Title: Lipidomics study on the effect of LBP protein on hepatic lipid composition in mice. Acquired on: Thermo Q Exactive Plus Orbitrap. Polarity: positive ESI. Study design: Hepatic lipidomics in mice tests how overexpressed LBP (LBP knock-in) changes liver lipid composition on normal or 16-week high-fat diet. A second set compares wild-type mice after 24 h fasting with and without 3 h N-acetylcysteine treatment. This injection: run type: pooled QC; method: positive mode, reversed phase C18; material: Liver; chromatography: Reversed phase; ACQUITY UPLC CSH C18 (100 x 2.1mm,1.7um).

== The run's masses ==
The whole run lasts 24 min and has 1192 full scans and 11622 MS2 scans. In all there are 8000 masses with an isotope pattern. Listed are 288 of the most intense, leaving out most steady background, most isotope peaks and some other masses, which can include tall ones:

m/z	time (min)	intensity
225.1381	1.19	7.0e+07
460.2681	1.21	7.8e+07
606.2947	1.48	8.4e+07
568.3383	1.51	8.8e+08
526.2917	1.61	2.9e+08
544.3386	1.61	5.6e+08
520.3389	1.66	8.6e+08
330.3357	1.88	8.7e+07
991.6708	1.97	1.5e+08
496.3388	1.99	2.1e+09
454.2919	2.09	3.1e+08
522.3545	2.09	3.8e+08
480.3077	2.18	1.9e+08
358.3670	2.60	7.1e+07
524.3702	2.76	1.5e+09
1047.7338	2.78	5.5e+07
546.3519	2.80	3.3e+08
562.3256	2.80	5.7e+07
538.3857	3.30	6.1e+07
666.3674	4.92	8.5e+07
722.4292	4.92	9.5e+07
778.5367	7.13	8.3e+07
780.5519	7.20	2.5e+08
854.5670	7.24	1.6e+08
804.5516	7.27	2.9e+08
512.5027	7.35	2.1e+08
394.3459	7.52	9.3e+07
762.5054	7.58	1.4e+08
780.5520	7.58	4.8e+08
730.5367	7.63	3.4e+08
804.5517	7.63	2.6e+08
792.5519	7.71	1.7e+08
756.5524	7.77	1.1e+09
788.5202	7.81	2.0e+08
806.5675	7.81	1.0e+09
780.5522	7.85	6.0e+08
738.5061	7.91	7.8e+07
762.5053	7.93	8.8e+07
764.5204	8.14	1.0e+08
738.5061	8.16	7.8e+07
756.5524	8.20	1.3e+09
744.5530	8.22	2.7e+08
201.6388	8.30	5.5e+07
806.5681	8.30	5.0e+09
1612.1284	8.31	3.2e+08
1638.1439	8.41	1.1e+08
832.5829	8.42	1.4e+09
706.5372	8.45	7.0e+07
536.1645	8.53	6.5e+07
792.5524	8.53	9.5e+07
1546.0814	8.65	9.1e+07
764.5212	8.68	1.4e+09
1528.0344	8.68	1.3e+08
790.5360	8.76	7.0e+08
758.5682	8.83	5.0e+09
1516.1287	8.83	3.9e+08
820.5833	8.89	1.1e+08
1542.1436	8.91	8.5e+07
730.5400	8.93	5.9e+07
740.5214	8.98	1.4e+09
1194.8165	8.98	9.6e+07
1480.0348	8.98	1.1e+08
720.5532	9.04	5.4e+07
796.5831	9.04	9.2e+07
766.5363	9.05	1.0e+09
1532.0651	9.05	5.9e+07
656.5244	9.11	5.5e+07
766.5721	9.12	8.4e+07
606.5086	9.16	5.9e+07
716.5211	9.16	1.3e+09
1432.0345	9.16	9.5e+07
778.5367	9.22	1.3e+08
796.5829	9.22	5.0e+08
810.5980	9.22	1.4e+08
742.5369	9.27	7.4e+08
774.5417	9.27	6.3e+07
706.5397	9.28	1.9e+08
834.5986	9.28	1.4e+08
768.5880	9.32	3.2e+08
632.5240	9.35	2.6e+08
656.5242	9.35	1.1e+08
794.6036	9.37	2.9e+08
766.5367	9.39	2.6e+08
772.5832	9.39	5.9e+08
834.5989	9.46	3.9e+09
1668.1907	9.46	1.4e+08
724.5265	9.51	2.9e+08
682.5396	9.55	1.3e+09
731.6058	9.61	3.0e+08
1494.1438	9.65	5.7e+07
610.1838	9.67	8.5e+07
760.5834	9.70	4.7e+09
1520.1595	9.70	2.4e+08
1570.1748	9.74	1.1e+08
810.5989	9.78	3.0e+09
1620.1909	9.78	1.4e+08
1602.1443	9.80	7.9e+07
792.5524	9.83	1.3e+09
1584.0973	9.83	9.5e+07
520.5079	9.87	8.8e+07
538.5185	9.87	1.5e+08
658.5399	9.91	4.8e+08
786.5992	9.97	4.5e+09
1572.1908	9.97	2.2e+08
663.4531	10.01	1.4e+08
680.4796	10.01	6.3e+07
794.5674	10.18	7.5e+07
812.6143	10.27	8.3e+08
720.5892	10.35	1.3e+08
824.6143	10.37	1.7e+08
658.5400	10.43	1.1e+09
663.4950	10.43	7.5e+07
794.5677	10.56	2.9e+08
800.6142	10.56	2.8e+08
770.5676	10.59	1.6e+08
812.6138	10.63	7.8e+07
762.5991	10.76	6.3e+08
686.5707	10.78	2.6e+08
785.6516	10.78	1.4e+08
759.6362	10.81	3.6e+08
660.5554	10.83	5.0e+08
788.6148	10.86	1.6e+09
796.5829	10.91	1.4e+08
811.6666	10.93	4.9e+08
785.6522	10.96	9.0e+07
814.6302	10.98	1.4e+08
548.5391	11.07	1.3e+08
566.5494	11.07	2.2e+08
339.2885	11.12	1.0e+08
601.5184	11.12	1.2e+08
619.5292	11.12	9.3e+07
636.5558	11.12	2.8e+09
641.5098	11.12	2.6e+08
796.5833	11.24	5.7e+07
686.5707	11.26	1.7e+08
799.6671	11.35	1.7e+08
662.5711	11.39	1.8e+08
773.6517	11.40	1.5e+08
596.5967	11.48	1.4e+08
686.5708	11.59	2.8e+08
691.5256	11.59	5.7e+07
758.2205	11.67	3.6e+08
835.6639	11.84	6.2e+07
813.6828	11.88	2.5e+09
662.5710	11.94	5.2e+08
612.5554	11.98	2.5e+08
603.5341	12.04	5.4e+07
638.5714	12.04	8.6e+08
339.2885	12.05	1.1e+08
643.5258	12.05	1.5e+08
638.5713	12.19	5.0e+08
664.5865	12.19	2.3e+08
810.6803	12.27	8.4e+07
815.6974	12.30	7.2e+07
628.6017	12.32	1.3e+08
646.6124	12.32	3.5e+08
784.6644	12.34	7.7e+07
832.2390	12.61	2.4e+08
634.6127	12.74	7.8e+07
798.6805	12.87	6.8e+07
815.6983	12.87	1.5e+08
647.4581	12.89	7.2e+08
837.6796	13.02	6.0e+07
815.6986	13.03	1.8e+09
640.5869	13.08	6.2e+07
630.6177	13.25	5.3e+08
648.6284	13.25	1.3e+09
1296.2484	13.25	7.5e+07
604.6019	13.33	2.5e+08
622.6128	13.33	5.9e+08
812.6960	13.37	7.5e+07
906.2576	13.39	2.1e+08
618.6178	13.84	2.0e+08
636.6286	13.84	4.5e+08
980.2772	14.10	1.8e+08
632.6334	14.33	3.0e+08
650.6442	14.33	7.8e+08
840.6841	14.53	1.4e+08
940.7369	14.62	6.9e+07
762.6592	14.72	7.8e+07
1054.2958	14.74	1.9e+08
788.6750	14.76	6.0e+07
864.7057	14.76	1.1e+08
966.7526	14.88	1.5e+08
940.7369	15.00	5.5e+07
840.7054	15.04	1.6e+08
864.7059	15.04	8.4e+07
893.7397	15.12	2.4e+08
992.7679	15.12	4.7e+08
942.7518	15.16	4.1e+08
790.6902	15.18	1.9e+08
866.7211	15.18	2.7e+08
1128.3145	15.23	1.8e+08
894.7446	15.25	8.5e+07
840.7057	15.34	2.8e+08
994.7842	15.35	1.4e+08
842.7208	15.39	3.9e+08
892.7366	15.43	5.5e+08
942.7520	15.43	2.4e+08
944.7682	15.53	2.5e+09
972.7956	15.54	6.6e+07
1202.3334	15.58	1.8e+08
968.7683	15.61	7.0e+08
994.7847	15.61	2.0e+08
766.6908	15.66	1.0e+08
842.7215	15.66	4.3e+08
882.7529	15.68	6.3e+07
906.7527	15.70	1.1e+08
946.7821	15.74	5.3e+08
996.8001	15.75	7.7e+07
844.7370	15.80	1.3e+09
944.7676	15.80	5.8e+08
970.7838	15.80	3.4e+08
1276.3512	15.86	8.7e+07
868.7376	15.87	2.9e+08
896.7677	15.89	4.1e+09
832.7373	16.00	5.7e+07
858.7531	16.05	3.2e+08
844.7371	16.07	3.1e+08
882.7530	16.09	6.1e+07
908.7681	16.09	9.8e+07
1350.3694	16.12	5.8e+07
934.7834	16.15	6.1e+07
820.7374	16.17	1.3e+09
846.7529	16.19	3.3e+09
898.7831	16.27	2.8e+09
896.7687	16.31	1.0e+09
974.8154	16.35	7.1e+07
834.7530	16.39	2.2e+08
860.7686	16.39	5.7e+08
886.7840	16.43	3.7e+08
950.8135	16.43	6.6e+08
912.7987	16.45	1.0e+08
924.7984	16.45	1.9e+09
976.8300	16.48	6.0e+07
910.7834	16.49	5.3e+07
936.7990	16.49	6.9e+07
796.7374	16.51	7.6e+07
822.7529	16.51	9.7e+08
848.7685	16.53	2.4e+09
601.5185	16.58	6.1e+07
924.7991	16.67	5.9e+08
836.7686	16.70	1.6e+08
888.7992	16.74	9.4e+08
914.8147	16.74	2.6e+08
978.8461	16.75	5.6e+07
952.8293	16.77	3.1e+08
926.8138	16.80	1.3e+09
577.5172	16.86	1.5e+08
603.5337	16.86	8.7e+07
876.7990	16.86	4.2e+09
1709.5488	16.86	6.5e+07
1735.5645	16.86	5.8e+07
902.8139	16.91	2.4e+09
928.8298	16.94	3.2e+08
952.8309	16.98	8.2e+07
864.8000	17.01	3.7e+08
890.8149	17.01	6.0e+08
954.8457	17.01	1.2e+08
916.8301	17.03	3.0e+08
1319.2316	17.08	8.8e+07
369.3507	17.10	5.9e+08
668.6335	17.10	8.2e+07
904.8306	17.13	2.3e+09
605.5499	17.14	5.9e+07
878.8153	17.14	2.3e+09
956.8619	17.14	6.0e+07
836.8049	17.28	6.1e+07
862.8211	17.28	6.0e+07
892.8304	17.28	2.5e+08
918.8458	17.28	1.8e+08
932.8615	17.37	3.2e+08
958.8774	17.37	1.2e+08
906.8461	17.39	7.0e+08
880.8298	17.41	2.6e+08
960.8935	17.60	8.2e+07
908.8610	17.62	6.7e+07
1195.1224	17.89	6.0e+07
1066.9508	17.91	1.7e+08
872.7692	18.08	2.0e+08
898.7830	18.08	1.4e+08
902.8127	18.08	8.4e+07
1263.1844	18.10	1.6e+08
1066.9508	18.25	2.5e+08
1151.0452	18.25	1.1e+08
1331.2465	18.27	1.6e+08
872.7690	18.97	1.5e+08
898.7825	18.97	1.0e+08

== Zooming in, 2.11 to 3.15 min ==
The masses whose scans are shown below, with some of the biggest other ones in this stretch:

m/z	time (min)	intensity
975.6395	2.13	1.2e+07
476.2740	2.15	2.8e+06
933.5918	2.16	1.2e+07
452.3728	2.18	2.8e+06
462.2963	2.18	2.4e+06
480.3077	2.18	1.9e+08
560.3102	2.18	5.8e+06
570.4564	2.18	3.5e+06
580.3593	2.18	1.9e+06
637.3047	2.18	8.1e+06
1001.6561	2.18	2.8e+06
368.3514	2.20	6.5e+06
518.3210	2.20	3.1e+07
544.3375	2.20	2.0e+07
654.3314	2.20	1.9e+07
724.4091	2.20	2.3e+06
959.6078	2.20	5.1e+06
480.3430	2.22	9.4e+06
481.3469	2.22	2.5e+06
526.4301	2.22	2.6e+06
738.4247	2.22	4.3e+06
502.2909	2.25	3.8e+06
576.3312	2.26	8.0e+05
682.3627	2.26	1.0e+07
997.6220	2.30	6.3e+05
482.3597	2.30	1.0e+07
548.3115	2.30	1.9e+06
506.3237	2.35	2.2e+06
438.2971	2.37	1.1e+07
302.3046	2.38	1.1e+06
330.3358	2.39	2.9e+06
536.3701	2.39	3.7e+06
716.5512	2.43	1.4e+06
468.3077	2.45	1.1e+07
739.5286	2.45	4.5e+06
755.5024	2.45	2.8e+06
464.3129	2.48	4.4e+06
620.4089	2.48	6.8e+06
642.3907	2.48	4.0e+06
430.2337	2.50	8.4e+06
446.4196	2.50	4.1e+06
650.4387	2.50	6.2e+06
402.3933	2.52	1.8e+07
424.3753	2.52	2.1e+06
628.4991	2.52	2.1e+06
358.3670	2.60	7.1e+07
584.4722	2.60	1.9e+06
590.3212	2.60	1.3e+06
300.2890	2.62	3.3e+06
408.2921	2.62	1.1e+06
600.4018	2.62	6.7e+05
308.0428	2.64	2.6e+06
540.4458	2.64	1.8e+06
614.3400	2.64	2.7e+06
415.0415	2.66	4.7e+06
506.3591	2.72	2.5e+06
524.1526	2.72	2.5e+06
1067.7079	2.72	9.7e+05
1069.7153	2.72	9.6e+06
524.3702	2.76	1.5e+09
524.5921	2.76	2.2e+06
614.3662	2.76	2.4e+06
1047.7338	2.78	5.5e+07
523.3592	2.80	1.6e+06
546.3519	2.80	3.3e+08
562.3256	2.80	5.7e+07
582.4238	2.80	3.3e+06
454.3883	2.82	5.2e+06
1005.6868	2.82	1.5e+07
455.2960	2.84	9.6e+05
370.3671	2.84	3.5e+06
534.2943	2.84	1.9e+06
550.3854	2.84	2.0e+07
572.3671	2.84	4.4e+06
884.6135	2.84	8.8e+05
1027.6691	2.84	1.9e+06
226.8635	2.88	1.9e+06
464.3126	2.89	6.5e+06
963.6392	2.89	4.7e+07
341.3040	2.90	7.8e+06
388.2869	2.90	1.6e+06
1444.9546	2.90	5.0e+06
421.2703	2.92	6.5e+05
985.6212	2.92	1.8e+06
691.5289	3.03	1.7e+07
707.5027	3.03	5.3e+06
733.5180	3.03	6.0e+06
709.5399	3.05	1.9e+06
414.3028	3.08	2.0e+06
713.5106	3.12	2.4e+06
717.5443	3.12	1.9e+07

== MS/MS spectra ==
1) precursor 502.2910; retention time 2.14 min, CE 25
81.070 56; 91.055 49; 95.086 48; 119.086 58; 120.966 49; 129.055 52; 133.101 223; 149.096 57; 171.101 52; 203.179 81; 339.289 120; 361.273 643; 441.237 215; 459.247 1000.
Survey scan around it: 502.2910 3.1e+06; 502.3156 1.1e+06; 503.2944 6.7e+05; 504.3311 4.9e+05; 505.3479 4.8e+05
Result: Ion formula probably C23H46NNaO7P+. Class: Glycerophospholipids.
Annotated peaks: m/z 81.070 C6H9+ | m/z 91.055 C7H7+ | m/z 95.086 C7H11+ | m/z 119.086 C9H11+ | m/z 129.055 C6H9O3+ | m/z 133.101 C10H13+ | m/z 149.096 C10H13O+ | m/z 171.101 C9H15O3+ | m/z 203.179 C15H23+ | m/z 361.273 C21H38NaO3+ | m/z 441.237 C21H39NaO6P+ | m/z 459.247 C21H41NaO7P+

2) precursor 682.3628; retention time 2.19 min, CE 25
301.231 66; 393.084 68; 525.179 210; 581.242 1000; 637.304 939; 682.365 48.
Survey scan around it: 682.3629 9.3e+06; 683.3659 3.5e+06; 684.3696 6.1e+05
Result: Formula candidates: C42H50F2N3OS+ 0.29. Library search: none.

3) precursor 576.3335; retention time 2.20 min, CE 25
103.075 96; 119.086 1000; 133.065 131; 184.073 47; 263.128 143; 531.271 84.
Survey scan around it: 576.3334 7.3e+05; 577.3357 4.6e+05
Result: Low-mass fragments fit 119.086 C9H11+, 103.075 C5H11O2+. Formula candidates: C32H50NO6S+ 0.21. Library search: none.

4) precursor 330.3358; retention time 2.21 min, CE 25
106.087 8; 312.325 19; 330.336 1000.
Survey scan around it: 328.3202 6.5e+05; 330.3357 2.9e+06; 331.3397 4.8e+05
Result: Ion formula C20H44NO2+; adduct and structure open. This scan alone may not settle the call.

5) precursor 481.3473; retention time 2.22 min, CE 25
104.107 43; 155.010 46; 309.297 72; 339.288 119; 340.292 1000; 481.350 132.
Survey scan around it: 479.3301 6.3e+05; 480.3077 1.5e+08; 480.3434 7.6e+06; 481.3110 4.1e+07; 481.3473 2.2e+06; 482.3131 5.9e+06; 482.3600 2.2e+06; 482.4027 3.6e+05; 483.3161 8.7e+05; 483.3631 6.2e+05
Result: Ion formula C24H51NO6P+; adduct and structure open. What was isolated is the M+1 isotope of that ion. The spectrum may be mixed.

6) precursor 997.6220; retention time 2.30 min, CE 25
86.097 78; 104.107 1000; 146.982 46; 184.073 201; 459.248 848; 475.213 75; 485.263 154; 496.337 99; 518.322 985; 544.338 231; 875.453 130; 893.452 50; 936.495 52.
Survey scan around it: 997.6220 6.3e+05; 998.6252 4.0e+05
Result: Low-mass fragments fit 104.107 C5H14NO+, 86.097 C5H12N+. No formula scored well. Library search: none.

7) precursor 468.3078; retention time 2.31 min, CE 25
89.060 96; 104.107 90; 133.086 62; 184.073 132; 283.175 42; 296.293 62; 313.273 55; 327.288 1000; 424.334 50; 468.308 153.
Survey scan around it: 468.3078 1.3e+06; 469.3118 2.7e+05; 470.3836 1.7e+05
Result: Ion formula C22H47NO7P+; adduct and structure open.

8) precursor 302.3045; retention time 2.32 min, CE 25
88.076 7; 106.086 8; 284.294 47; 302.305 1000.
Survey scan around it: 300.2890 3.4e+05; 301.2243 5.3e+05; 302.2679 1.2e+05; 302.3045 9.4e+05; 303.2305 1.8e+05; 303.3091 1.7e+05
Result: Ion formula C18H40NO2+; adduct and structure open. This scan alone may not settle the call.

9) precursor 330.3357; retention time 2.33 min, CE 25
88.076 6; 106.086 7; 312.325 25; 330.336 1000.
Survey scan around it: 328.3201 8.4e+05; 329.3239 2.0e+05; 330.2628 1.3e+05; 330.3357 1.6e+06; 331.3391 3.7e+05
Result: Ion formula C20H44NO2+; adduct and structure open. This scan alone may not settle the call.

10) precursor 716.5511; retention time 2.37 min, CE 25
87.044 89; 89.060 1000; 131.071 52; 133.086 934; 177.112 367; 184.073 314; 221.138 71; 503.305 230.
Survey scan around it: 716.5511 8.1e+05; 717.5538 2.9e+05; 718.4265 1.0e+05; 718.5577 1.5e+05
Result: Low-mass fragments fit 131.071 C6H11O3+, 89.060 C4H9O2+, 87.044 C4H7O2+. No formula scored well. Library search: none.

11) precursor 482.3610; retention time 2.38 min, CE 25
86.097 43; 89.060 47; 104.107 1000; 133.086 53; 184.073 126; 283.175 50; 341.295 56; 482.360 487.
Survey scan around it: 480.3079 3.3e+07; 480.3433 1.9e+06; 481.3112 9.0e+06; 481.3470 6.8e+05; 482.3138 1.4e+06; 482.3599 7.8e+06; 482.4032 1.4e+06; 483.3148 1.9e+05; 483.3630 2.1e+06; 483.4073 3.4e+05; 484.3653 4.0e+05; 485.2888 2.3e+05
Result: A weak lead: LPC O-16:0, C24H52NO6P, [M+H]+.
Annotated peaks: m/z 86.097 C5H12N+ | m/z 104.107 C5H14NO+ | m/z 184.073 C5H15NO4P+ | m/z 482.360 C24H53NO6P+ (precursor)

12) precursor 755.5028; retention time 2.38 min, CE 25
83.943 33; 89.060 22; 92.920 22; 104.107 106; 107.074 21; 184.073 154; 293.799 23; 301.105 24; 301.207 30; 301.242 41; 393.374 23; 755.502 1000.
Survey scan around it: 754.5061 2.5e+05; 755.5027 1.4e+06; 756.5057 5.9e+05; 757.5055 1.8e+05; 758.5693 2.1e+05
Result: Low-mass fragments fit 104.107 C5H14NO+, 89.060 C4H9O2+. No formula scored well. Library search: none.

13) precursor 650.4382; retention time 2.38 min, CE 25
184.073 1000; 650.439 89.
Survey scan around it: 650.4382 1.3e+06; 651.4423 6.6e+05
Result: A weak lead: PC 25:1;O, C33H64NO9P, [M+H]+.
Annotated peaks: m/z 184.073 C5H15NO4P+ | m/z 650.439 C33H65NO9P+ (precursor)

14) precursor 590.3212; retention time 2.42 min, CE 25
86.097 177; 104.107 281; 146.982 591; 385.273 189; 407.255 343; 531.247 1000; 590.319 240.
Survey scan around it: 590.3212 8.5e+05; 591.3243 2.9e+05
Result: Likely the lipid LPC 22:6 (C30H50NO7P, [M+Na]+).
Annotated peaks: m/z 86.097 C5H12N+ | m/z 104.107 C5H14NO+ | m/z 146.982 C2H5NaO4P+ | m/z 531.247 C27H41NaO7P+ | m/z 590.319 C30H50NNaO7P+ (precursor)

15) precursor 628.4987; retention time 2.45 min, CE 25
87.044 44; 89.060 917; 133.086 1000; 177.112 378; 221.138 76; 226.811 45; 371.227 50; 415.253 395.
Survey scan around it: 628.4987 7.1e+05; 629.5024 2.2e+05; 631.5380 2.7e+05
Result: [M+NH4]+ of C32H66O10; a weak lead is CCCCCCCCCCCCCCOCCOCCOCCOCCOCCOCCOCCOCCOCCO or something close to it. Class: Organooxygen compounds.
Annotated peaks: m/z 87.044 C4H7O2+ | m/z 89.060 C4H9O2+ | m/z 133.086 C6H13O3+ | m/z 177.112 C8H17O4+ | m/z 221.138 C10H21O5+ | m/z 371.227 C16H35O9+

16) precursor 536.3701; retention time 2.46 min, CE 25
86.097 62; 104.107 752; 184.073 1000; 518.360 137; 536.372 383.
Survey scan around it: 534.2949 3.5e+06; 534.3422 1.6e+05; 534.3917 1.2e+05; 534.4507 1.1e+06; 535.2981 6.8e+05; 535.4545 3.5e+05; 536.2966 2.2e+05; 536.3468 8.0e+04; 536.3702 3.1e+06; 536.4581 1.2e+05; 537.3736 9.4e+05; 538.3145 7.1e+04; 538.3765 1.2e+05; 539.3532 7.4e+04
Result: LPC 19:1, C27H54NO7P, [M+H]+; lysophosphatidylcholine by its class-specific fragments. The chain is known only by its carbons and double bonds.
Annotated peaks: m/z 86.097 C5H12N+ | m/z 104.107 C5H14NO+ | m/z 184.073 C5H15NO4P+ | m/z 518.360 C27H53NO6P+ | m/z 536.372 C27H55NO7P+ (precursor)

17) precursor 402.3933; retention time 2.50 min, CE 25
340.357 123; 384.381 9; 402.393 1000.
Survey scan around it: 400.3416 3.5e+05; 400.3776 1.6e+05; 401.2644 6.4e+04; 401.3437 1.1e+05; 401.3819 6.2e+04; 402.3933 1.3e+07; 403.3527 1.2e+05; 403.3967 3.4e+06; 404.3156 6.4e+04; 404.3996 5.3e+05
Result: C24H52NO3+; most likely C24H51NO3 as [M+H]+. No structure assigned. Class: Organonitrogen compounds.
Annotated peaks: m/z 340.357 C22H46NO+ | m/z 402.393 C24H52NO3+ (precursor)
Chance of each structure for C24H51NO3 [M+H]+: 2-[2-(2-hydroxyethoxy)ethyl-octadecylamino]ethanol, CCCCCCCCCCCCCCCCCCN(CCO)CCOCCO: 0.49 | other: 0.51

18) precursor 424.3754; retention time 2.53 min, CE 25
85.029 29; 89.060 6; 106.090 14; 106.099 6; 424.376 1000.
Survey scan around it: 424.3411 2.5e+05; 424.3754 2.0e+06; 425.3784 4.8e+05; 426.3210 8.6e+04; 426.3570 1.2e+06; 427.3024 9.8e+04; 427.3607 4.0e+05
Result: Elutes with scan 17, and together they fit one molecule, C24H51NO3, as [M+H]+ there and [M+Na]+ here. The ion is then C24H51NNaO3+.
Annotated peaks: m/z 85.029 C4H5O2+ | m/z 424.376 C24H51NNaO3+ (precursor)

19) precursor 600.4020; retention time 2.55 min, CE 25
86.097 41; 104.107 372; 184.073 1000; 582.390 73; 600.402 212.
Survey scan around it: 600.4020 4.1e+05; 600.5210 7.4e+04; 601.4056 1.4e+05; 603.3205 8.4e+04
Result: lysophosphatidylcholine; LPC 24:4; C32H58NO7P; [M+H]+. Double-bond position and branching are not determined.
Annotated peaks: m/z 86.097 C5H12N+ | m/z 104.107 C5H14NO+ | m/z 184.073 C5H15NO4P+ | m/z 600.402 C32H59NO7P+ (precursor)

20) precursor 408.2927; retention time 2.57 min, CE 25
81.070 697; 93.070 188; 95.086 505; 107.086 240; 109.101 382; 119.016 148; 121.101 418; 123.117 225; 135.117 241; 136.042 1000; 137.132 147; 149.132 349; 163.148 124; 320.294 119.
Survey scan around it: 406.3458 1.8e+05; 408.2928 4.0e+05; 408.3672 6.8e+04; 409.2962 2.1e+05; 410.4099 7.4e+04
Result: C24H42NO2S+; most likely C24H41NO2S as [M+H]+. No structure assigned. Class: Prenol lipids.
Annotated peaks: m/z 81.070 C6H9+ | m/z 93.070 C7H9+ | m/z 95.086 C7H11+ | m/z 107.086 C8H11+ | m/z 109.101 C8H13+ | m/z 119.016 C4H7O2S+ | m/z 121.101 C9H13+ | m/z 123.117 C9H15+ | m/z 135.117 C10H15+ | m/z 136.042 C4H10NO2S+ | m/z 137.132 C10H17+ | m/z 149.132 C11H17+ | m/z 163.148 C12H19+ | m/z 320.294 C21H38NO+
Chance of each structure for C24H41NO2S [M+H]+: COC(=O)C(N)CSCC=C(C)CCC=C(C)CCC=C(C)CCC=C(C)C: 0.37 | COC(=O)C(CS)NCC=C(C)CCC=C(C)CCC=C(C)CCC=C(C)C: 0.04 | COC(=O)C(N)CSC(C=C(C)CCC=C(C)C)CC=C(C)CCC=C(C)C: 0.03 | other: 0.56

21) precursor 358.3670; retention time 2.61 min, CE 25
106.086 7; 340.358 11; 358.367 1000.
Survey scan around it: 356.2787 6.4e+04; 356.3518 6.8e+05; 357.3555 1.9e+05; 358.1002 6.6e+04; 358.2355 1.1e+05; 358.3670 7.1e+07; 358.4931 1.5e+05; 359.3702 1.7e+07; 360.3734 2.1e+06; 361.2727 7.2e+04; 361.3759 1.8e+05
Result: Ion formula C22H48NO2+; adduct and structure open.
Annotated peaks: m/z 340.358 C22H46NO+ | m/z 358.367 C22H48NO2+ (precursor)

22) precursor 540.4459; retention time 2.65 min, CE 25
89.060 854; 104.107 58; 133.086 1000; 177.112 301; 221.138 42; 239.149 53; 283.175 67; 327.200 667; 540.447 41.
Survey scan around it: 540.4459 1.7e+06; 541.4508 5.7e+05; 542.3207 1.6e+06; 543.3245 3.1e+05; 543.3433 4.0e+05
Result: C28H62NO8+; most likely C28H58O8 as [M+NH4]+. No structure assigned. Class: Organooxygen compounds.
Annotated peaks: m/z 239.149 C10H23O6+ | m/z 283.175 C12H27O7+ | m/z 327.200 C14H31O8+ | m/z 540.447 C28H62NO8+ (precursor)
Chance of each structure for C28H58O8 [M+NH4]+: CCCCCCCCCCCCCCOCCOCCOCCOCCOCCOCCOCCO: 0.54 | other: 0.46

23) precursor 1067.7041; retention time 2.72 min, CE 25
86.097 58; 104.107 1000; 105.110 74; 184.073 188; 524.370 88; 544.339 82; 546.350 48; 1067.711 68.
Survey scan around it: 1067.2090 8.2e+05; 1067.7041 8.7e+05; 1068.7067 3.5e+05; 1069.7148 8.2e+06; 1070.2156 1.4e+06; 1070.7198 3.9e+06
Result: Low-mass fragments fit 104.107 C5H14NO+, 86.097 C5H12N+. No formula scored well. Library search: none.

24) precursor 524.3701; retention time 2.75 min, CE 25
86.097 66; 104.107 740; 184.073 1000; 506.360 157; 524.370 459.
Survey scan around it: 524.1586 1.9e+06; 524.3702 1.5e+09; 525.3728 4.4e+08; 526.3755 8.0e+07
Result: Lipid: LPC 18:0 (C26H54NO7P, [M+H]+). Branching and the place of the chain on the backbone are not determined.
Annotated peaks: m/z 86.097 C5H12N+ | m/z 104.107 C5H14NO+ | m/z 184.073 C5H15NO4P+ | m/z 506.360 C26H53NO6P+ | m/z 524.370 C26H55NO7P+ (precursor)

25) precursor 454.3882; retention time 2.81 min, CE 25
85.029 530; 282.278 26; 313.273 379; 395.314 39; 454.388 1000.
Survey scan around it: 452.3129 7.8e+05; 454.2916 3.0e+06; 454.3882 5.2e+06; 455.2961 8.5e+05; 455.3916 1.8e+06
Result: Lipid: CAR 20:1 (C27H51NO4, [M+H]+).
Annotated peaks: m/z 85.029 C4H5O2+ | m/z 454.388 C27H52NO4+ (precursor)

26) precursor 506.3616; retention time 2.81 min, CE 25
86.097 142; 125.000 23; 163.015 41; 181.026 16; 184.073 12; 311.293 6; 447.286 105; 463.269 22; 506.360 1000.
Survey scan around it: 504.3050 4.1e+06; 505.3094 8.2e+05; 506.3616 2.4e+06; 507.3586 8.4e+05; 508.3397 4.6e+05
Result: Appears at about the same time as scan 24, and the two masses fit one molecule, C26H54NO7P, as [M+H]+ there and [M+H-H2O]+ here. The ion is then C26H53NO6P+.
Annotated peaks: m/z 86.097 C5H12N+ | m/z 125.000 C2H6O4P+ | m/z 163.015 C5H8O4P+ | m/z 181.026 C5H10O5P+ | m/z 184.073 C5H15NO4P+ | m/z 447.286 C23H44O6P+ | m/z 506.360 C26H53NO6P+ (precursor)

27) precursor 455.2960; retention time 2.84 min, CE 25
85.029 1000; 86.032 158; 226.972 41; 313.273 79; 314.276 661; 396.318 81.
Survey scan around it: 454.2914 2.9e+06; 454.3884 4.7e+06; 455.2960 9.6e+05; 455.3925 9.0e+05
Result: Ion formula C21H45NO7P+; adduct and structure open. Class: Glycerophospholipids. What was isolated is the M+1 isotope of that ion.

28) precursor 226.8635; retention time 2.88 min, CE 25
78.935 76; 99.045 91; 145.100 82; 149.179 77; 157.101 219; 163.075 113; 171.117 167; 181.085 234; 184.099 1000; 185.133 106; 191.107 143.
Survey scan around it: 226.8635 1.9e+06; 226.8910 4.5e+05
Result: No formula scored well. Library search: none.

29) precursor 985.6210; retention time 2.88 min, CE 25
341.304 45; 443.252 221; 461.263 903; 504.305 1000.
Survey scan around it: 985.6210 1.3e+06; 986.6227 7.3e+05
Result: Ion formula C46H96N2NaO14P2+; adduct and structure open. Class: Glycerophospholipids.

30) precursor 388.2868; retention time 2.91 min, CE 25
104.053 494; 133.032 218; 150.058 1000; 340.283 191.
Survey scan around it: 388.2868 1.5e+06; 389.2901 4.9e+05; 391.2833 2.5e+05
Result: Level 2: Met-C16:0 | C21H41NO3S | [M+H]+ | CCCCCCCCCCCCCCCC(=O)NC(CCSC)C(=O)O Chain, branch and double-bond positions are not determined.
Annotated peaks: m/z 104.053 C4H10NS+ | m/z 133.032 C5H9O2S+ | m/z 150.058 C5H12NO2S+

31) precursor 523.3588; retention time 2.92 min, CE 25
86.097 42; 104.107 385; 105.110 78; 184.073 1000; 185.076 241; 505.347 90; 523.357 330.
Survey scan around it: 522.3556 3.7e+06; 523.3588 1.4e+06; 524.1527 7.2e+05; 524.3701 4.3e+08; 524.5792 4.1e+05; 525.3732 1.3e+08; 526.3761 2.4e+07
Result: Ion formula C26H53NO7P+; adduct and structure open. Class: Glycerophospholipids. What was isolated is the M+1 isotope of that ion.

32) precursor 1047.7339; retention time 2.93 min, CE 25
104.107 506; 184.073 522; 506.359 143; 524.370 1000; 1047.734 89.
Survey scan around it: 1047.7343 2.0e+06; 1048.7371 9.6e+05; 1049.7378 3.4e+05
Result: Appears at about the same time as scan 24, and the two masses fit one molecule, C26H54NO7P, as [M+H]+ there and [2M+H]+ here. That would make the ion C52H109N2O14P2+.
Annotated peaks: m/z 104.107 C5H14NO+ | m/z 184.073 C5H15NO4P+ | m/z 506.359 C26H53NO6P+ | m/z 1047.734 C52H109N2O14P2+ (precursor)

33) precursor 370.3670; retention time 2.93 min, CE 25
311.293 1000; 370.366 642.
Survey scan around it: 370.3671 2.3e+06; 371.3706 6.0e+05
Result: Ion formula C23H48NO2+; adduct and structure open. This scan alone may not settle the call.

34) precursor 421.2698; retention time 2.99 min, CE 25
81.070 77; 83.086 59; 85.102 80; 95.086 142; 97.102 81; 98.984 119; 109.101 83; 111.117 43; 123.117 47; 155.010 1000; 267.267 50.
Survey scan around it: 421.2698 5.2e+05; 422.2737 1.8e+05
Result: Ion formula probably C21H42O6P+.
Annotated peaks: m/z 81.070 C6H9+ | m/z 83.086 C6H11+ | m/z 85.102 C6H13+ | m/z 95.086 C7H11+ | m/z 97.102 C7H13+ | m/z 98.984 H4O4P+ | m/z 109.101 C8H13+ | m/z 111.117 C8H15+ | m/z 123.117 C9H15+ | m/z 155.010 C3H8O5P+
Chance of each structure for C21H41O6P [M+H]+: CPA(18:0/0:0), CCCCCCCCCCCCCCCCCC(=O)OCC1COP(=O)(O)O1: 0.41 | other: 0.59

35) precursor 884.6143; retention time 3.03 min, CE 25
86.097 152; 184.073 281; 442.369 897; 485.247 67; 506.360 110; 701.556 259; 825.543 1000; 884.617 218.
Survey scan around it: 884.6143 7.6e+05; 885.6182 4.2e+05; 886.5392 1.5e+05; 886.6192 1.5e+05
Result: Neutral losses: C3H9N to 825.543. Low-mass fragments fit 86.097 C5H12N+. No formula scored well. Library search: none.

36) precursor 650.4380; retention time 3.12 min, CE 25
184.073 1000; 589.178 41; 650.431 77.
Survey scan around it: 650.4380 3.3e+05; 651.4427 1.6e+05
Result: A weak lead: PC 25:1;O, C33H65NO9P, [M]+.
Annotated peaks: m/z 184.073 C5H15NO4P+

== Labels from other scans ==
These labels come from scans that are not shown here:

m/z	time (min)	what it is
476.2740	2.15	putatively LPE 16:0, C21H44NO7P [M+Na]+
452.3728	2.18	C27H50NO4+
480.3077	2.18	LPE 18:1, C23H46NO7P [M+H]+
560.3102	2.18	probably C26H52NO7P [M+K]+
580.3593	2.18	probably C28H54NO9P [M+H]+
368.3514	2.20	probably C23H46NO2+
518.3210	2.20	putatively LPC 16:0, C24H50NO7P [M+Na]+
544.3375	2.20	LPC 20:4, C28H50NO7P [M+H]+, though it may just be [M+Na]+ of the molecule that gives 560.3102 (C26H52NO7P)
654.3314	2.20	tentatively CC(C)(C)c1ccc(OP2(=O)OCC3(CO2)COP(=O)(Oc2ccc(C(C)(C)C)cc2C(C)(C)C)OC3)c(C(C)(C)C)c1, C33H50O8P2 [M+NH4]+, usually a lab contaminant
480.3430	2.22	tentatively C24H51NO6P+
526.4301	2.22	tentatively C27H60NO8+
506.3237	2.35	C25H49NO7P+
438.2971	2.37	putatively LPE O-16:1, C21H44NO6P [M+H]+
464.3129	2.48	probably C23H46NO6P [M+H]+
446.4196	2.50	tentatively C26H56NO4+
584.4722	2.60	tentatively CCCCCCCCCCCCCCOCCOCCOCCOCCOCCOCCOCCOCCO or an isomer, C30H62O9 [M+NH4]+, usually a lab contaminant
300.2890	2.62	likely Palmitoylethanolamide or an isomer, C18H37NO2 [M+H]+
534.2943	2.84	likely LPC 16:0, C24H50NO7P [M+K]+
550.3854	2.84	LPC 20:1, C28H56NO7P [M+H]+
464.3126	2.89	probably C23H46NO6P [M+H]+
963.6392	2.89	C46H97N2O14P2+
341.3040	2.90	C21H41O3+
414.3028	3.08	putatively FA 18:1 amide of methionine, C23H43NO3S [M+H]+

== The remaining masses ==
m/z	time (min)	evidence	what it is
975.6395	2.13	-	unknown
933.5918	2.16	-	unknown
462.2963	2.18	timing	probably [M+H-H2O]+ of the molecule that gives 480.3077 (LPE 18:1)
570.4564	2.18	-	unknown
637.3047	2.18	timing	probably [M+H]+ of the molecule that gives 654.3314 (C33H50O8P2), usually a lab contaminant
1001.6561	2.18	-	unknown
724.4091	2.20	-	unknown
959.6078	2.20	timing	probably [2M+H]+ of the molecule that gives 480.3077 (LPE 18:1)
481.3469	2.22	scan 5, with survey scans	probably an isotope peak of 480.3430
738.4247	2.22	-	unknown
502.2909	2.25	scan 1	tentatively C23H46NNaO7P+
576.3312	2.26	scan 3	unknown
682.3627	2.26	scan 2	unknown
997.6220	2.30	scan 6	unknown
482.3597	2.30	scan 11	tentatively LPC O-16:0, C24H52NO6P [M+H]+
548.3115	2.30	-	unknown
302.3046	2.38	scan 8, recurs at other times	probably C18H40NO2+ (perhaps background, or a peak's tail)
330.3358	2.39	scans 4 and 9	probably C20H44NO2+
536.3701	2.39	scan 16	LPC 19:1, C27H54NO7P [M+H]+
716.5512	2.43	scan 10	unknown
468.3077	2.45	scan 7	probably C22H47NO7P+
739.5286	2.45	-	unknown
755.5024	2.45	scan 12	unknown
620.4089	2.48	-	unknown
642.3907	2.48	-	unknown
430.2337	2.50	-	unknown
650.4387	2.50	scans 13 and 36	tentatively PC 25:1;O, C33H64NO9P [M+H]+
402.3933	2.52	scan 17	probably C24H51NO3 [M+H]+
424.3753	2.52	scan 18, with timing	probably [M+Na]+ of the molecule that gives 402.3933 (C24H51NO3)
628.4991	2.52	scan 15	tentatively CCCCCCCCCCCCCCOCCOCCOCCOCCOCCOCCOCCOCCOCCO or an isomer, C32H66O10 [M+NH4]+, usually a lab contaminant
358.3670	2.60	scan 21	C22H48NO2+
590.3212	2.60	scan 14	likely LPC 22:6, C30H50NO7P [M+Na]+
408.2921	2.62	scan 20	probably C24H41NO2S [M+H]+
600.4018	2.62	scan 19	LPC 24:4, C32H58NO7P [M+H]+
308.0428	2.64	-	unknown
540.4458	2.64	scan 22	probably C28H58O8 [M+NH4]+
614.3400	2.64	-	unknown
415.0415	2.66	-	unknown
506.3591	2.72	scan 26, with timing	probably [M+H-H2O]+ of the molecule that gives 524.3702 (LPC 18:0)
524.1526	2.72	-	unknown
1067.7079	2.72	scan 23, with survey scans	probably an isotope peak of 1066.7061
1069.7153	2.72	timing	probably [2M+Na]+ of the molecule that gives 524.3702 (LPC 18:0)
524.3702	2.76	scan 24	LPC 18:0, C26H54NO7P [M+H]+
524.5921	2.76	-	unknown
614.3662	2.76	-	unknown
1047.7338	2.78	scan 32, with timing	probably [2M+H]+ of the molecule that gives 524.3702 (LPC 18:0)
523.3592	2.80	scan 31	perhaps an isotope peak of C26H53NO7P+
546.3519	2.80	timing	probably [M+Na]+ of the molecule that gives 524.3702 (LPC 18:0)
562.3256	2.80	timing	probably [M+K]+ of the molecule that gives 524.3702 (LPC 18:0)
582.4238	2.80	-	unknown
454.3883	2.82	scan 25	CAR 20:1, C27H51NO4 [M+H]+
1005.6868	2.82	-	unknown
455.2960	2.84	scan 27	perhaps an isotope peak of C21H45NO7P+
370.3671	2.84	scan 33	probably C23H48NO2+
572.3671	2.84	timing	probably [M+Na]+ of the molecule that gives 550.3854 (LPC 20:1)
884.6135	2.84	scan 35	unknown
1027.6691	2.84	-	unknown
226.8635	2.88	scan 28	unknown
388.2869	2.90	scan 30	putatively Met-C16:0 or an isomer, C21H41NO3S [M+H]+
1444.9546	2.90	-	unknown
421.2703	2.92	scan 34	tentatively C21H42O6P+
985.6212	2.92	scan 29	C46H96N2NaO14P2+
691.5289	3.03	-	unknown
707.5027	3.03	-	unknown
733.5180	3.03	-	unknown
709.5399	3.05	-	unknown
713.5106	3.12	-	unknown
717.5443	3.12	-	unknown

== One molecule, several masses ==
- At 2.18 min, 3 masses probably come from one molecule, LPE 18:1 (C23H46NO7P): 480.3077 [M+H]+, 462.2963 [M+H-H2O]+ and 959.6078 [2M+H]+.
- At 2.20 min, 2 masses probably come from one molecule, tentatively CC(C)(C)c1ccc(OP2(=O)OCC3(CO2)COP(=O)(Oc2ccc(C(C)(C)C)cc2C(C)(C)C)OC3)c(C(C)(C)C)c1 (C33H50O8P2), usually a lab contaminant: 654.3314 [M+NH4]+ and 637.3047 [M+H]+.
- At 2.52 min, 2 masses probably come from one molecule, C24H51NO3: 402.3933 [M+H]+ and 424.3753 [M+Na]+.
- At 2.76 min, 6 masses probably come from one molecule, LPC 18:0 (C26H54NO7P): 524.3702 [M+H]+, 546.3519 [M+Na]+, 562.3256 [M+K]+, 506.3591 [M+H-H2O]+, 1047.7338 [2M+H]+ and 1069.7153 [2M+Na]+.
- At 2.84 min, 2 masses probably come from one molecule, LPC 20:1 (C28H56NO7P): 550.3854 [M+H]+ and 572.3671 [M+Na]+.